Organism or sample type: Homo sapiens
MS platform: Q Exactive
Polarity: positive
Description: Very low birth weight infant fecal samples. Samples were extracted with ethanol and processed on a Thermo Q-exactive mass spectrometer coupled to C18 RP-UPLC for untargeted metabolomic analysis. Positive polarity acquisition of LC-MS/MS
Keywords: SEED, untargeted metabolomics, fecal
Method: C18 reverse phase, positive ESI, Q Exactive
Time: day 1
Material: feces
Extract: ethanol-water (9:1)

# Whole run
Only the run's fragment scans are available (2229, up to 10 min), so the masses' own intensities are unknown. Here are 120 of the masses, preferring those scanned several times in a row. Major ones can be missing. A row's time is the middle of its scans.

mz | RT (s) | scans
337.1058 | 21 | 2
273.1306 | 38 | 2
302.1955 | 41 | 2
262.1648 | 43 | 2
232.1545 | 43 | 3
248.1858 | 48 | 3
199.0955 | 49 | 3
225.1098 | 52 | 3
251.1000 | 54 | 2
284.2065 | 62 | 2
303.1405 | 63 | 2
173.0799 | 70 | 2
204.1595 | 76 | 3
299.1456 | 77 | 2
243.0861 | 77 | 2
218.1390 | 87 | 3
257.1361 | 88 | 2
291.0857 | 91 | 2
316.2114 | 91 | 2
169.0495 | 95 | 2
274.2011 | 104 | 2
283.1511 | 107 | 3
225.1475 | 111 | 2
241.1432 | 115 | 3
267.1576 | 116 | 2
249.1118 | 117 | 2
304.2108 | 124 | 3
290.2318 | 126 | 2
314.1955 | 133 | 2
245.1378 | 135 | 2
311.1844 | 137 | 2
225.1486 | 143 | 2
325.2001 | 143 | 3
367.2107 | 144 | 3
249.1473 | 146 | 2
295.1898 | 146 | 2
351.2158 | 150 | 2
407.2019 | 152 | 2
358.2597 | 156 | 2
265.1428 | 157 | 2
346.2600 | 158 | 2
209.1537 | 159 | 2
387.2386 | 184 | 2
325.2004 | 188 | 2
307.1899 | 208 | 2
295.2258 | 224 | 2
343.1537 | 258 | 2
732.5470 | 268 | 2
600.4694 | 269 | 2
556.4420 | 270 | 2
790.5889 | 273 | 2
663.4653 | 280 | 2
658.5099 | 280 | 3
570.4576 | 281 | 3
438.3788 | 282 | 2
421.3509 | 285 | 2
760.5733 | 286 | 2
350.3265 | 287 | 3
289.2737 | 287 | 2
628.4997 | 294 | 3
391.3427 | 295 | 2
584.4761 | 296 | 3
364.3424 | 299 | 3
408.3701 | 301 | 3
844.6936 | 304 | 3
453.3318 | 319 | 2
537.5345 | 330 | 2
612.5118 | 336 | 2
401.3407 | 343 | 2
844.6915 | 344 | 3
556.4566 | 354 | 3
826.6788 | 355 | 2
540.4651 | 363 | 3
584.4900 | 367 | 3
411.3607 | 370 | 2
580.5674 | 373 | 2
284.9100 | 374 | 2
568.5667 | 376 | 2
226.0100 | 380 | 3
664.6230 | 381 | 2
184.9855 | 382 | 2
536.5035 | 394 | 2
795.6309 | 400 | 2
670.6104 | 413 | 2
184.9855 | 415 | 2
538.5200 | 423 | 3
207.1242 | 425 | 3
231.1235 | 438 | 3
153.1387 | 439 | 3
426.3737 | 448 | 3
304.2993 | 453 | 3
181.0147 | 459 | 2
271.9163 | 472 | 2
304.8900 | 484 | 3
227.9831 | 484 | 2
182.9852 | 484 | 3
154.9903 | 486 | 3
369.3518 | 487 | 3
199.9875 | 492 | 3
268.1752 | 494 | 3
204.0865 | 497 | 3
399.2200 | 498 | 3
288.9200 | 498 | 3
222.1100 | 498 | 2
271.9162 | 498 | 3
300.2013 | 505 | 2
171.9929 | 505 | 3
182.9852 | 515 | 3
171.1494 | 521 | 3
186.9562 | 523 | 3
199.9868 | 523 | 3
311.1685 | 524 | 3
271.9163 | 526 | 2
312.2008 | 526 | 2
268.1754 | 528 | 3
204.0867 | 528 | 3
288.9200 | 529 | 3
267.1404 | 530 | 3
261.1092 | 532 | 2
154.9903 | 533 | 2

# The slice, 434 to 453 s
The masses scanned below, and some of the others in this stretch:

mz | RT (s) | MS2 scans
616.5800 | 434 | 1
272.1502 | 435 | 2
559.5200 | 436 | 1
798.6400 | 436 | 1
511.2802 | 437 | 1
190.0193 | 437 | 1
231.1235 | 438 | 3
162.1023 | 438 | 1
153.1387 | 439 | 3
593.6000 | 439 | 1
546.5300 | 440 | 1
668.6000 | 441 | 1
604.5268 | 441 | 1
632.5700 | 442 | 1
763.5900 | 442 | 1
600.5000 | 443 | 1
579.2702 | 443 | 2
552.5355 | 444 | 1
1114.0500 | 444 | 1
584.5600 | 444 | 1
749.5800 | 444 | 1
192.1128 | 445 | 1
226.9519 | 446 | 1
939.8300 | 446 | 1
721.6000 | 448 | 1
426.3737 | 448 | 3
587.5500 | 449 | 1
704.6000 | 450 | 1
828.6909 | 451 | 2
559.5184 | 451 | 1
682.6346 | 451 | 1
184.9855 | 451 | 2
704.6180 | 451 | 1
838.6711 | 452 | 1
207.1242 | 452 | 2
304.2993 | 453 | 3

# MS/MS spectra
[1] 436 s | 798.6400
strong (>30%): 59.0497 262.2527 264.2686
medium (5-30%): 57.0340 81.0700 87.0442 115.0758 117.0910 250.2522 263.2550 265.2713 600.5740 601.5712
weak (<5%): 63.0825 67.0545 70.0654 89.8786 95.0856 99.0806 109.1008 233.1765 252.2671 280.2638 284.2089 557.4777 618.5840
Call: Tentatively the lipid HexCer 40:2;O3 (C46H87NO9, [M+H]+). A better scan would help confirm this. (p = 0.51).
Peak formulas, by exact mass:
  57.0340 C3H5O+
  59.0497 C3H7O+
  81.0700 C6H9+
  87.0442 C4H7O2+
  95.0856 C7H11+
  115.0758 C6H11O2+
  117.0910 C6H13O2+
  250.2522 C17H32N+
  252.2671 C17H34N+
  262.2527 C18H32N+
  264.2686 C18H34N+
  600.5740 C40H74NO2+
  601.5712 C44H73+
  618.5840 C40H76NO3+

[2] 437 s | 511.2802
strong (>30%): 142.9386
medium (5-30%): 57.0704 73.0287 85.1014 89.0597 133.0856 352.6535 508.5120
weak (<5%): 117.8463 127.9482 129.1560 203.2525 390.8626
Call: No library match. Formula: undetermined. By mass alone: 89.0597 C4H9O2+, 85.1014 C6H13+, 73.0287 C3H5O2+, 57.0704 C4H9+. Often a marker: 89.0597 (polyethylene glycol unit); isomers are possible.

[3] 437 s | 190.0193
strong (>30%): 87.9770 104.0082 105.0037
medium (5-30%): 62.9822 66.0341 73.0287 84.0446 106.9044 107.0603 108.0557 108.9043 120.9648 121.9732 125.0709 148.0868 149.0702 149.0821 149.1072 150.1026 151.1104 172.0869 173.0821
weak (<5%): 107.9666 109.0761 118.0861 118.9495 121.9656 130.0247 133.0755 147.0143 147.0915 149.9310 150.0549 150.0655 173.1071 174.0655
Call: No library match. Formula: undetermined.

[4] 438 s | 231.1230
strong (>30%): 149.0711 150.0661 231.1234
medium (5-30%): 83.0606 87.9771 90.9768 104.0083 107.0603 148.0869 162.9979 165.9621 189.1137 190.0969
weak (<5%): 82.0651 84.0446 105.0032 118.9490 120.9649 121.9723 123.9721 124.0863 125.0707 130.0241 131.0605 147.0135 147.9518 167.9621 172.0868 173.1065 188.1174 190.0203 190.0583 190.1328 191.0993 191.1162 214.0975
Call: Best ion formula, uncertain: C12H15N4O+. (p = 0.64).
Peak formulas, by exact mass:
  83.0606 C4H7N2+
  107.0603 C6H7N2+
  124.0863 C6H10N3+
  125.0707 C6H9N2O+
  148.0869 C8H10N3+
  149.0711 C8H9N2O+
  150.0661 C7H8N3O+
  189.1137 C10H13N4+
  190.0969 C10H12N3O+
  231.1234 C12H15N4O+ (precursor)

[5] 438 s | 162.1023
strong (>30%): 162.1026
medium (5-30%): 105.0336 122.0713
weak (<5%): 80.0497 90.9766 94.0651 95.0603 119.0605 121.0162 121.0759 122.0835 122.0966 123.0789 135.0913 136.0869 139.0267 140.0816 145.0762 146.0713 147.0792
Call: C9H12N3+; most likely C9H11N3 as [M+H]+. No structure assigned.

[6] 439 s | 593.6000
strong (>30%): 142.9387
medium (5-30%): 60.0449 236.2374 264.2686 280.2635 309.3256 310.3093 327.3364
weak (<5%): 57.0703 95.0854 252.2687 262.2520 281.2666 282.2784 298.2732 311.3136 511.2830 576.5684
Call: The ion is C38H77N2O2+. Some main peaks are unassigned, so the spectrum may be mixed.

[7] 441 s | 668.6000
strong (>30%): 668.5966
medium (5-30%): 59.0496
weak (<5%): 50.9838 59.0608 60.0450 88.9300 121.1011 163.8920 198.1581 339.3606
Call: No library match. Formula: undetermined. By mass alone: 121.1011 C9H13+, 60.0450 C2H6NO+, 59.0608 C2H7N2+, 59.0496 C3H7O+.

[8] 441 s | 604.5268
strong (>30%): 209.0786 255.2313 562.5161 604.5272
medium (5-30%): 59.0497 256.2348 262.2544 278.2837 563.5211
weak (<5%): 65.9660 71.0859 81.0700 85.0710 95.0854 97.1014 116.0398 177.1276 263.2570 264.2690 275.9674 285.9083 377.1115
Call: Best ion formula, uncertain: C38H70NO4+. A better scan would help confirm this.

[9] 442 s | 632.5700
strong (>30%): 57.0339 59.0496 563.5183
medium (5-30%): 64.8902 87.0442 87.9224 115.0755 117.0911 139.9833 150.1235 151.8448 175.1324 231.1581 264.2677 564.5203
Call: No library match. Formula: undetermined. By mass alone: 150.1235 C5H16N3O2+, 87.0442 C4H7O2+, 59.0496 C3H7O+, 57.0339 C3H5O+.

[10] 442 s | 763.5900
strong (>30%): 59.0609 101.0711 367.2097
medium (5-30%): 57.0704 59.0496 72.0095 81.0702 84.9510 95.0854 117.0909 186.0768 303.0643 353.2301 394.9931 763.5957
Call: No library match. Formula: undetermined. By mass alone: 101.0711 C4H9N2O+, 95.0854 C7H11+, 81.0702 C6H9+, 59.0609 C2H7N2+, 59.0496 C3H7O+, 57.0704 C4H9+.

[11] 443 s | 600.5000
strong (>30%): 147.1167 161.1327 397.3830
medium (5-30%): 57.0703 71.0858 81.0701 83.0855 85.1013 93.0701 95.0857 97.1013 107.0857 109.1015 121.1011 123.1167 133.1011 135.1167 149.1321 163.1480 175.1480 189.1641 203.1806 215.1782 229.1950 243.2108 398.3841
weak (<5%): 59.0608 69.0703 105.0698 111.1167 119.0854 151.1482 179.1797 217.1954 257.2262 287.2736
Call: C38H66NO4+; most likely C38H62O4 as [M+NH4]+. No structure assigned. A better scan would help confirm this. (p = 0.70).
Peak formulas, by exact mass:
  57.0703 C4H9+
  71.0858 C5H11+
  81.0701 C6H9+
  83.0855 C6H11+
  85.1013 C6H13+
  93.0701 C7H9+
  95.0857 C7H11+
  97.1013 C7H13+
  107.0857 C8H11+
  109.1015 C8H13+
  121.1011 C9H13+
  123.1167 C9H15+
  133.1011 C10H13+
  135.1167 C10H15+
  147.1167 C11H15+
  149.1321 C11H17+
  161.1327 C12H17+
  163.1480 C12H19+
  175.1480 C13H19+
  189.1641 C14H21+
  203.1806 C15H23+
  215.1782 C16H23+
  229.1950 C17H25+
  243.2108 C18H27+
  257.2262 C19H29+
  397.3830 C29H49+

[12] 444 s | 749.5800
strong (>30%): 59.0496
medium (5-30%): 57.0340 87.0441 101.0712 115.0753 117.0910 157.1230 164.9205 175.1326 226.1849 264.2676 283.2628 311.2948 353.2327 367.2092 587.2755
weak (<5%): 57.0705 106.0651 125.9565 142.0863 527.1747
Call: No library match. Ranked ion formulas (unconfirmed): C40H82N2O8P+ 0.28. By mass alone: 157.1230 C9H17O2+, 101.0712 C4H9N2O+, 87.0441 C4H7O2+, 59.0496 C3H7O+, 57.0340 C3H5O+.

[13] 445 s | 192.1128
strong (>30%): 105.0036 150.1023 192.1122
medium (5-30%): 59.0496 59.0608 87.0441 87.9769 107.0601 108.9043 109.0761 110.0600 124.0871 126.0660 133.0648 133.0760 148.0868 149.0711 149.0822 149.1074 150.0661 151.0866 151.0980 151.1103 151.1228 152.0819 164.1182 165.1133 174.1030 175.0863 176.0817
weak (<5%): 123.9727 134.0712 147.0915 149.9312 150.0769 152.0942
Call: Best ion formula, uncertain: C10H14N3O+. (p = 0.81).
Peak formulas, by exact mass:
  59.0496 C3H7O+
  59.0608 C2H7N2+
  107.0601 C6H7N2+
  109.0761 C6H9N2+
  110.0600 C6H8NO+
  124.0871 C6H10N3+
  126.0660 C5H8N3O+
  133.0648 C9H9O+
  133.0760 C8H9N2+
  134.0712 C7H8N3+
  147.0915 C9H11N2+
  148.0868 C8H10N3+
  149.0711 C8H9N2O+
  149.1074 C9H13N2+
  150.0661 C7H8N3O+
  150.1023 C8H12N3+
  151.0866 C8H11N2O+
  151.1103 C8H13N3+•
  152.0819 C7H10N3O+
  152.0942 C8H12N2O+•
  164.1182 C9H14N3+
  174.1030 C10H12N3+
  175.0863 C10H11N2O+
  176.0817 C9H10N3O+
  192.1122 C10H14N3O+ (precursor)

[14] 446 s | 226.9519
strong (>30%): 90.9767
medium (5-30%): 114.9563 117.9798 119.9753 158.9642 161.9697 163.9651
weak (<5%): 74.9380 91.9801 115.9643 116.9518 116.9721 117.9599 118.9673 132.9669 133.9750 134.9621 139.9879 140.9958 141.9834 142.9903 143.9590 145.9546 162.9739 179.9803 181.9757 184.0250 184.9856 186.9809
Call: Reads as salt cluster ion. (p = 0.80)

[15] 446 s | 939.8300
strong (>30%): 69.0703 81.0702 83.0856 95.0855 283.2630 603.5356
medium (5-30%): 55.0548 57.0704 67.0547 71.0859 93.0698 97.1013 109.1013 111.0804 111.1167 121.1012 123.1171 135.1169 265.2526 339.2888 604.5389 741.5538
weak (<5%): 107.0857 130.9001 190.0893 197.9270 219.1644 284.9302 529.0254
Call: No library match. Formula: undetermined. By mass alone: 135.1169 C10H15+, 123.1171 C9H15+, 121.1012 C9H13+, 111.1167 C8H15+, 109.1013 C8H13+, 97.1013 C7H13+, 95.0855 C7H11+, 93.0698 C7H9+, 83.0856 C6H11+, 81.0702 C6H9+, 71.0859 C5H11+, 69.0703 C5H9+, 67.0547 C5H7+, 57.0704 C4H9+, 55.0548 C4H7+.

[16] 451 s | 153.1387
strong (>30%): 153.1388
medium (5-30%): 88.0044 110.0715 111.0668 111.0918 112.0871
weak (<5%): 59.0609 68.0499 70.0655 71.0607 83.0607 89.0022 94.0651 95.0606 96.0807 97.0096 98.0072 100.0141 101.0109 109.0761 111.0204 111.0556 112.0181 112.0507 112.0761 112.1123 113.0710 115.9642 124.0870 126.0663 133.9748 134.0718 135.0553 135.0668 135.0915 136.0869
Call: Best ion formula, uncertain: C9H17N2+. A better scan would help confirm this.

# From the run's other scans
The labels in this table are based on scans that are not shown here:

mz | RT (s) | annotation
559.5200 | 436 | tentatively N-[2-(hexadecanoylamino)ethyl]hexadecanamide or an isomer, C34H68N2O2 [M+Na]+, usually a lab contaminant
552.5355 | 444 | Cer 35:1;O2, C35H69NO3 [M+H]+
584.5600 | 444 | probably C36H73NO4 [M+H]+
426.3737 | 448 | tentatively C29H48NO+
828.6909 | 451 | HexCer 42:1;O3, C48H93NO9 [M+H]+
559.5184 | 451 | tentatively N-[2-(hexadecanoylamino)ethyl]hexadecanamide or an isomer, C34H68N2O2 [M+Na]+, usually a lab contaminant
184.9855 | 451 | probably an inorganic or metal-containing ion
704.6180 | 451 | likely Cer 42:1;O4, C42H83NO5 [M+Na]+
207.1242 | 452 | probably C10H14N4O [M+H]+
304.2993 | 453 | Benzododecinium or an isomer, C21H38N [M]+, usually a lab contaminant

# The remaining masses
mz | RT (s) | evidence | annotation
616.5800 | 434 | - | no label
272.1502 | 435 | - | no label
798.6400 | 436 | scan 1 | tentatively HexCer 40:2;O3, C46H87NO9 [M+H]+
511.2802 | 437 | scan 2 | no label
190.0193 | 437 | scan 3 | no label
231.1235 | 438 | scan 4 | tentatively C12H15N4O+
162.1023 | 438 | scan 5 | probably C9H11N3 [M+H]+
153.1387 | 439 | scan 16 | tentatively C9H17N2+
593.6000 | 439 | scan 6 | probably C38H77N2O2+ (the spectrum may be mixed)
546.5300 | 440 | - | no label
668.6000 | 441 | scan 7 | no label
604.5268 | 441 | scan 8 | tentatively C38H70NO4+
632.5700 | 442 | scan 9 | no label
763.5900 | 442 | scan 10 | no label
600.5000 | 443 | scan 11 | probably C38H62O4 [M+NH4]+
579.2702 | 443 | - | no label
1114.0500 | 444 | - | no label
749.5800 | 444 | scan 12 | no label
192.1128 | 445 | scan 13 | tentatively C10H14N3O+
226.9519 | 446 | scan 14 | probably a salt cluster ion
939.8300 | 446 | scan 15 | no label
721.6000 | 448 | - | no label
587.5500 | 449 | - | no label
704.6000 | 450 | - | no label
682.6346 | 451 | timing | probably [M+H]+ of the molecule that gives 704.6180 (likely Cer 42:1;O4)
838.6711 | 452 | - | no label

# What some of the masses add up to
- At 451 s, 2 masses probably come from one molecule, likely Cer 42:1;O4 (C42H83NO5): 704.6180 [M+Na]+ and 682.6346 [M+H]+.